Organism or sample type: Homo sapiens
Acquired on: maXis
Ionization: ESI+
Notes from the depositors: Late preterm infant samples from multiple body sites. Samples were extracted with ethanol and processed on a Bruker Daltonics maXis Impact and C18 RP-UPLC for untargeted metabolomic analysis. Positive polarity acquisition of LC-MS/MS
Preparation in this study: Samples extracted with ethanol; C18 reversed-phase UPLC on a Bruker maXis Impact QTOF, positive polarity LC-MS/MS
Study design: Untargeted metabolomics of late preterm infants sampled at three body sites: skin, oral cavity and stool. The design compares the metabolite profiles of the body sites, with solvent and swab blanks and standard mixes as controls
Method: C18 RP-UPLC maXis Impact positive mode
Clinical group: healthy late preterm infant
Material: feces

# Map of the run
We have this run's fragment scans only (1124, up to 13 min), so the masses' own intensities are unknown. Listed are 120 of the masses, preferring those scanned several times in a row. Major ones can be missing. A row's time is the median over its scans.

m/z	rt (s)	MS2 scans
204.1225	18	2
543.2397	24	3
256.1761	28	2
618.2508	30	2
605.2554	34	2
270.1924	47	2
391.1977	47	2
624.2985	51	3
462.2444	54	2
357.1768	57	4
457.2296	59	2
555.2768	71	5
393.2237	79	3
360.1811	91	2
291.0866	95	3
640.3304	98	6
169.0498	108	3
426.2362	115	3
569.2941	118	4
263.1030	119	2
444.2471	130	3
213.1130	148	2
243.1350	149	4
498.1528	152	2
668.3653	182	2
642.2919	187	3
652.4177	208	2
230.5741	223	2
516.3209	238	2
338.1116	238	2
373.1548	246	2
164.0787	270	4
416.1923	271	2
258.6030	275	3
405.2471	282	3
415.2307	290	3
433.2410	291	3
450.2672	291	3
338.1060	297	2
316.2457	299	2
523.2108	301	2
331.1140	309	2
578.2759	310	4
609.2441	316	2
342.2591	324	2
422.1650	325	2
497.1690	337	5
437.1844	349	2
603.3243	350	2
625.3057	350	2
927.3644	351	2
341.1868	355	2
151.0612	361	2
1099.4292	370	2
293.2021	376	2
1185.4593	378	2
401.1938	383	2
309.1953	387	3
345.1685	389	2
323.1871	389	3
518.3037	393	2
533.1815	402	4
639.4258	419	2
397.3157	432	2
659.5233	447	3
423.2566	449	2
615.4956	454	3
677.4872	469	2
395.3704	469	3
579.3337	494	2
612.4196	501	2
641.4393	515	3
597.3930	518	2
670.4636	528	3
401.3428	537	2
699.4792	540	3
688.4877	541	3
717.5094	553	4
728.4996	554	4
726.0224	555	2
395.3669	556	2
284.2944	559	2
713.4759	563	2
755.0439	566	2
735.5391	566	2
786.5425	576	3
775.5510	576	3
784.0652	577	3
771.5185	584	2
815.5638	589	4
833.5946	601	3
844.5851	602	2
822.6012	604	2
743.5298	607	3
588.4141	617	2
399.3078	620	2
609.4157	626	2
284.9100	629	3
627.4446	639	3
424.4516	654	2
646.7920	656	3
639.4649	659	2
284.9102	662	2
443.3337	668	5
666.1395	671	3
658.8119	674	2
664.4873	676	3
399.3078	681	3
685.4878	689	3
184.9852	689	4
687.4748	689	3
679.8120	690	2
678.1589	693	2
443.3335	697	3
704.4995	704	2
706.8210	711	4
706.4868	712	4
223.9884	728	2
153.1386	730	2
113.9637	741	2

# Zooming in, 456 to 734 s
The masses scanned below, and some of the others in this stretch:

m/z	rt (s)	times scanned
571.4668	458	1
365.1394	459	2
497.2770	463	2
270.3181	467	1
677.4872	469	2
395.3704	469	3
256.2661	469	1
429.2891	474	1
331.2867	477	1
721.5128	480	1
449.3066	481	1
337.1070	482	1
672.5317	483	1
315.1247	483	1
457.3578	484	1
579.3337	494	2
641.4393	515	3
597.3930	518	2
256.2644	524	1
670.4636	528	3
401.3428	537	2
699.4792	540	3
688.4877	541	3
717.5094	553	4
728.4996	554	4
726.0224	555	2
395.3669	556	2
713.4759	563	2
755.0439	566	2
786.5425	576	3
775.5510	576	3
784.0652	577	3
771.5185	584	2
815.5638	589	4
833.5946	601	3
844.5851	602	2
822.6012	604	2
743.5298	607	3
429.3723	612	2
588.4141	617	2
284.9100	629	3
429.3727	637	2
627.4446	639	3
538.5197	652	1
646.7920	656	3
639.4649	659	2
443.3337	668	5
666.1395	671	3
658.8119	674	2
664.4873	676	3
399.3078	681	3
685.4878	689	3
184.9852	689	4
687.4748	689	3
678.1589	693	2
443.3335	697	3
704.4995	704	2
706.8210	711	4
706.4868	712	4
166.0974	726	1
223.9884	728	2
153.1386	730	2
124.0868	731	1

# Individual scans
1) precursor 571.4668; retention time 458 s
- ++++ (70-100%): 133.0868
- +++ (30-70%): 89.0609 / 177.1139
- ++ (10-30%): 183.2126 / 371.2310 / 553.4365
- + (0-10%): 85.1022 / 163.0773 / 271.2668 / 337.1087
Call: Low-mass fragments fit 89.0609 C4H9O2+, 85.1022 C6H13+. Possible markers: 89.0609 (polyethylene glycol unit). No confident formula. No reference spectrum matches.

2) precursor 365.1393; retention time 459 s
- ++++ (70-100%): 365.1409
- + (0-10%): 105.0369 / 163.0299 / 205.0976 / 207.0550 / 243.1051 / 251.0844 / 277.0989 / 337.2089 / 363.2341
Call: Tentative composition C20H22NaO5+. This scan alone may not settle the call.

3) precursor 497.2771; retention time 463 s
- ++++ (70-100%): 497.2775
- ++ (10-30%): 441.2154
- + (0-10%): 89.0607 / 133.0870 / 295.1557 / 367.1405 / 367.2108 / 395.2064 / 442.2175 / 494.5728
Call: Tentative composition C24H42NaO9+. This scan alone may not settle the call.
Assigned peaks:
89.0607 = C4H9O2+
133.0870 = C6H13O3+
367.1405 = C16H24NaO8+
441.2154 = C20H34NaO9+ (C4H8 lost)
497.2775 = C24H42NaO9+ precursor

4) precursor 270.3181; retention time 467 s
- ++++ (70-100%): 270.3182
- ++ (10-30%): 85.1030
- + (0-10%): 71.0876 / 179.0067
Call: Ion formula C18H40N+; adduct and structure open.
Assigned peaks:
71.0876 = C5H11+
85.1030 = C6H13+
270.3182 = C18H40N+ precursor

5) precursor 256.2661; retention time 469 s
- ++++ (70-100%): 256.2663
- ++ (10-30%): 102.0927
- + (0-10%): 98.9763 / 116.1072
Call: [M+H]+ of C16H33NO; a weak lead is Palmitamide, CCCCCCCCCCCCCCCC(N)=O or something close to it. This scan alone may not settle the call.
Possible structures for C16H33NO [M+H]+ (probability):
Palmitamide, CCCCCCCCCCCCCCCC(N)=O 0.33
N-tetradecylacetamide, CCCCCCCCCCCCCCNC(C)=O 0.11
N-(12-methyltridecyl)acetamide, CC(=O)NCCCCCCCCCCCC(C)C 0.05
N-dodecylbutanamide, CCCCCCCCCCCCNC(=O)CCC 0.04
none of these 0.47
Assigned peaks:
102.0927 = C5H12NO+
116.1072 = C6H14NO+
256.2663 = C16H34NO+ precursor

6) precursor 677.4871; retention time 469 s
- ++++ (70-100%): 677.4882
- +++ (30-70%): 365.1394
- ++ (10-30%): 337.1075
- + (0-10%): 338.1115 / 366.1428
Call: Tentative composition C34H70NaO11+. Another ion of the same compound would help confirm this.

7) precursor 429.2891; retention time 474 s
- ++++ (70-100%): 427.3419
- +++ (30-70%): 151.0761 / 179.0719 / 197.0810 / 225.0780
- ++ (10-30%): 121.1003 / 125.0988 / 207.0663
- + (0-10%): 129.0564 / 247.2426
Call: Likely formula C23H40O7 ([M+H]+, ion C23H41O7+). This scan alone may not settle the call.
Assigned peaks:
121.1003 = C9H13+
129.0564 = C6H9O3+
151.0761 = C9H11O2+
179.0719 = C10H11O3+
197.0810 = C10H13O4+
207.0663 = C11H11O4+
225.0780 = C11H13O5+
247.2426 = C18H31+

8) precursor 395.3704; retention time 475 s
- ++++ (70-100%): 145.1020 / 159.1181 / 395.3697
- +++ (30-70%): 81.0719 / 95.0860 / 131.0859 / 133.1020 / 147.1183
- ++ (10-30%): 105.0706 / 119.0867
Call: Likely formula C29H50O2 ([M+H-2H2O]+, ion C29H47+).
Assigned peaks:
81.0719 = C6H9+
95.0860 = C7H11+
105.0706 = C8H9+
119.0867 = C9H11+
131.0859 = C10H11+
133.1020 = C10H13+
145.1020 = C11H13+
147.1183 = C11H15+
159.1181 = C12H15+
395.3697 = C29H47+ precursor

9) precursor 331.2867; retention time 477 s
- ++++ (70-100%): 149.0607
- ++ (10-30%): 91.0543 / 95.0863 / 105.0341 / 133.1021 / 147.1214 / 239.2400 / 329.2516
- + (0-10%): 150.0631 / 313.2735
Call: Tentative composition C19H39O4+. This scan alone may not settle the call.

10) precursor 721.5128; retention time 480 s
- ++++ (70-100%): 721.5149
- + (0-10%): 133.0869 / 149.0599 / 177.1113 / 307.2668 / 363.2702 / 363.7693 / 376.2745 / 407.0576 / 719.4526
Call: Tentative composition C36H74NaO12+. Another ion of the same compound would help confirm this.

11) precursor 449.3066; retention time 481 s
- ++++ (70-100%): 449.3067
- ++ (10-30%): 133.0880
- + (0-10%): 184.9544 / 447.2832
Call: Tentative composition C28H42NaO3+. Another ion of the same compound would help confirm this.

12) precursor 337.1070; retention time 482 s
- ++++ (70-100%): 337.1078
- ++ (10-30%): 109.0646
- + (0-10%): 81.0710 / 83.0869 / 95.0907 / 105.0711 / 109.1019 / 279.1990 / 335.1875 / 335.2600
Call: Likely formula C18H18O5 ([M+Na]+, ion C18H18NaO5+). This scan alone may not settle the call.
Assigned peaks:
81.0710 = C6H9+
83.0869 = C6H11+
105.0711 = C8H9+
109.1019 = C8H13+
337.1078 = C18H18NaO5+ precursor

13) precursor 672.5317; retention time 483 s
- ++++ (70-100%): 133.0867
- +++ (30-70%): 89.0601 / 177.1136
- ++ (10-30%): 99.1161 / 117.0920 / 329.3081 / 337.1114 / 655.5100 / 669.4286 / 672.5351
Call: Likely formula C34H70O11 ([M+NH4]+, ion C34H74NO11+). This scan alone may not settle the call.
Possible structures for C34H70O11 [M+NH4]+ (probability):
CCCCCCCCCCCCCCOCCOCCOCCOCCOCCOCCOCCOCCOCCOCCO 0.32
none of these 0.68
Assigned peaks:
89.0601 = C4H9O2+
99.1161 = C7H15+
117.0920 = C6H13O2+
133.0867 = C6H13O3+
177.1136 = C8H17O4+
329.3081 = C20H41O3+
672.5351 = C34H74NO11+ precursor

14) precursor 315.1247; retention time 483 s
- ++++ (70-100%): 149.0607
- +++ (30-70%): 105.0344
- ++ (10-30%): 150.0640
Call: Likely Diethylene glycol dibenzoate, O=C(OCCOCCOC(=O)c1ccccc1)c1ccccc1 or a close isomer (C18H18O5, [M+H]+).
Possible structures for C18H18O5 [M+H]+ (probability):
Diethylene glycol dibenzoate, O=C(OCCOCCOC(=O)c1ccccc1)c1ccccc1 0.45
none of these 0.55
Assigned peaks:
105.0344 = C7H5O+
149.0607 = C9H9O2+

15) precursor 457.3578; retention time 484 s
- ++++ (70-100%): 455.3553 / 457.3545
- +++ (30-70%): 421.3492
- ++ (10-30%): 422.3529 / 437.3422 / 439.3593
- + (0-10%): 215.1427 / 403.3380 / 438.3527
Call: Tentative composition C30H47O3+. The selected precursor is its M+2 isotope peak.

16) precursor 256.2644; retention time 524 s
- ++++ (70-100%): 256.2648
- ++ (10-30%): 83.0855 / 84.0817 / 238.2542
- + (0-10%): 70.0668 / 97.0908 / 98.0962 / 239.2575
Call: Likely formula C16H33NO ([M+H]+, ion C16H34NO+).
Assigned peaks:
70.0668 = C4H8N+
83.0855 = C6H11+
84.0817 = C5H10N+
98.0962 = C6H12N+
238.2542 = C16H32N+ (H2O lost)
256.2648 = C16H34NO+ precursor

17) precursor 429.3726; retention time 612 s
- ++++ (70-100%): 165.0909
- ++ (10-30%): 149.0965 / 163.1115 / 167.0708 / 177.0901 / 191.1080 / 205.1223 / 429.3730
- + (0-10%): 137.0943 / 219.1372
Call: Ion formula C29H49O2+; adduct and structure open.
Possible structures (probability):
Cc1c(C)c2c(c(C)c1O)C=CC(C)(CCCC(C)CCCC(C)CCCC(C)C)O2 as [M+H]+ 0.12
Tocopherylquinone, CC1=C(C)C(=O)C(CCC(C)(O)CCCC(C)CCCC(C)CCCC(C)C)=C(C)C1=O as [M+H-H2O]+ 0.09
Cc1c(C)c2c(c(C)c1O)CCC(C)(CCCC(C)CCCC(C)CCCC(C)(C)O)O2 as [M+H-H2O]+ 0.04
13-hydroxy-alpha-tocopherol, Cc1c(C)c2c(c(C)c1O)CCC(C)(CCCC(C)CCCC(C)CCCC(C)CO)O2 as [M+H-H2O]+ 0.03
none of these 0.72
Assigned peaks:
149.0965 = C10H13O+
163.1115 = C11H15O+
165.0909 = C10H13O2+
177.0901 = C11H13O2+
191.1080 = C12H15O2+
205.1223 = C13H17O2+
219.1372 = C14H19O2+
429.3730 = C29H49O2+ precursor

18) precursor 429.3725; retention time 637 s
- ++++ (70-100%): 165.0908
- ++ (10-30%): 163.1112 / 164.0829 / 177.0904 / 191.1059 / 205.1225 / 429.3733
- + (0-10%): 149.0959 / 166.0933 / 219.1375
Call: Ion formula C29H49O2+; adduct and structure open.
Possible structures (probability):
Cc1c(C)c2c(c(C)c1O)C=CC(C)(CCCC(C)CCCC(C)CCCC(C)C)O2 as [M+H]+ 0.12
Tocopherylquinone, CC1=C(C)C(=O)C(CCC(C)(O)CCCC(C)CCCC(C)CCCC(C)C)=C(C)C1=O as [M+H-H2O]+ 0.09
Cc1c(C)c2c(c(C)c1O)CCC(C)(CCCC(C)CCCC(C)CCCC(C)(C)O)O2 as [M+H-H2O]+ 0.04
13-hydroxy-alpha-tocopherol, Cc1c(C)c2c(c(C)c1O)CCC(C)(CCCC(C)CCCC(C)CCCC(C)CO)O2 as [M+H-H2O]+ 0.03
none of these 0.72
Assigned peaks:
149.0959 = C10H13O+
163.1112 = C11H15O+
165.0908 = C10H13O2+
177.0904 = C11H13O2+
191.1059 = C12H15O2+
205.1225 = C13H17O2+
219.1375 = C14H19O2+
429.3733 = C29H49O2+ precursor

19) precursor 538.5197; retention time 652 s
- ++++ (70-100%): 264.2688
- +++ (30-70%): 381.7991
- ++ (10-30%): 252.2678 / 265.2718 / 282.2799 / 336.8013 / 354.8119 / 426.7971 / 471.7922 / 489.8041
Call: [M+H]+ of Cer 18:1;O2/16:0, C34H67NO3 (rule-based lipid annotation).
Assigned peaks:
252.2678 = C17H34N+
264.2688 = C18H34N+
282.2799 = C18H36NO+

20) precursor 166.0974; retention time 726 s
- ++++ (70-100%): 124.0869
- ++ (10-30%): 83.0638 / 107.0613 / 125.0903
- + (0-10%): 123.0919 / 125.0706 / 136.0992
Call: Likely formula C8H11N3O ([M+H]+, ion C8H12N3O+).
Assigned peaks:
107.0613 = C6H7N2+ (C2H5NO lost)
123.0919 = C7H11N2+ (HNCO lost)
124.0869 = C6H10N3+ (C2H2O lost)
125.0706 = C6H9N2O+ (C2H3N lost)

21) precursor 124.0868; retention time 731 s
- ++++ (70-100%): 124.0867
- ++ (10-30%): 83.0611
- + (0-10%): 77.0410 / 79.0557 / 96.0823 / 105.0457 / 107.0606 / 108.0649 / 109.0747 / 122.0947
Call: Ion formula C6H10N3+; adduct and structure open.
Assigned peaks:
83.0611 = C4H7N2+ (C2H3N lost)
107.0606 = C6H7N2+ (NH3 lost)
124.0867 = C6H10N3+ precursor

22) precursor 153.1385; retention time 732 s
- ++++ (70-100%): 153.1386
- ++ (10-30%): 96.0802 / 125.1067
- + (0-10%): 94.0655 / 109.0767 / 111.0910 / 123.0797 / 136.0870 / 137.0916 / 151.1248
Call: Ion formula C9H17N2+; adduct and structure open.
Assigned peaks:
94.0655 = C6H8N+ (C3H9N lost)
96.0802 = C6H10N+ (C3H7N lost)
109.0767 = C6H9N2+ (C3H8 lost)
111.0910 = C6H11N2+ (C3H6 lost)
125.1067 = C7H13N2+ (C2H4 lost)
153.1386 = C9H17N2+ precursor

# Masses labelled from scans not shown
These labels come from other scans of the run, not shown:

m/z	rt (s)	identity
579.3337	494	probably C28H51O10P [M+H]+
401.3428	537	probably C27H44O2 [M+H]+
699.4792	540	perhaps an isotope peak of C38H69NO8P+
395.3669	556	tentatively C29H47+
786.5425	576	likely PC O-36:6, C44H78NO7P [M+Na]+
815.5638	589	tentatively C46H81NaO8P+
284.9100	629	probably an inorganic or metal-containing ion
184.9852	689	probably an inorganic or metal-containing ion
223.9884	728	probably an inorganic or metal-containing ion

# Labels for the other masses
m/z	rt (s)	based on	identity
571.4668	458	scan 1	not assigned
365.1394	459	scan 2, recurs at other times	tentatively C20H22NaO5+ (perhaps background, or a peak's tail)
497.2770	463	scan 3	tentatively C24H42NaO9+
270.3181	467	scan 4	C18H40N+
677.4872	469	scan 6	tentatively C34H70NaO11+
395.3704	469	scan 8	probably C29H50O2 [M+H-2H2O]+
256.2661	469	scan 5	tentatively Palmitamide or an isomer, C16H33NO [M+H]+, usually a lab contaminant
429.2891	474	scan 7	probably C23H40O7 [M+H]+
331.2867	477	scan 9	tentatively C19H39O4+
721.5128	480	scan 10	tentatively C36H74NaO12+
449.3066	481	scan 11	tentatively C28H42NaO3+
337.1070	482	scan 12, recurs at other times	probably C18H18O5 [M+Na]+ (perhaps background, or a peak's tail)
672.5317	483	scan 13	probably C34H70O11 [M+NH4]+, in a PEG-type series, so probably a contaminant
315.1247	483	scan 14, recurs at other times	likely Diethylene glycol dibenzoate or an isomer, C18H18O5 [M+H]+, usually a lab contaminant (perhaps background, or a peak's tail)
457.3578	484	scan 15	perhaps an isotope peak of C30H47O3+
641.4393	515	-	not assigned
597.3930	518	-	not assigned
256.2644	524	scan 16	probably C16H33NO [M+H]+
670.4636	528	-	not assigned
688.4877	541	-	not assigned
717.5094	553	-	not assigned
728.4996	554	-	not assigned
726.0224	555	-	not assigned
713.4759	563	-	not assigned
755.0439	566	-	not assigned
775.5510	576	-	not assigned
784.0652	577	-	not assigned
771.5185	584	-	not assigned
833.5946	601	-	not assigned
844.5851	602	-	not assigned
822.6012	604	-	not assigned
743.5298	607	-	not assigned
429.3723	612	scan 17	C29H49O2+
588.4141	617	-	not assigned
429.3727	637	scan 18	C29H49O2+
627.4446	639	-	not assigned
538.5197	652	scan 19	Cer 18:1;O2/16:0, C34H67NO3 [M+H]+
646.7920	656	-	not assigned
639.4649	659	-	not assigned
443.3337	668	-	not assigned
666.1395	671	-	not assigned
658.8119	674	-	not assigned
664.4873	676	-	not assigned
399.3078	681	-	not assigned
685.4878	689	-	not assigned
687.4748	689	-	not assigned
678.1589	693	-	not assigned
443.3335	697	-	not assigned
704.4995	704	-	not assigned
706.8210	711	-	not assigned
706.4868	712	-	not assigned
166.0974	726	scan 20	probably C8H11N3O [M+H]+
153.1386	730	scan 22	C9H17N2+
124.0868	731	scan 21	C6H10N3+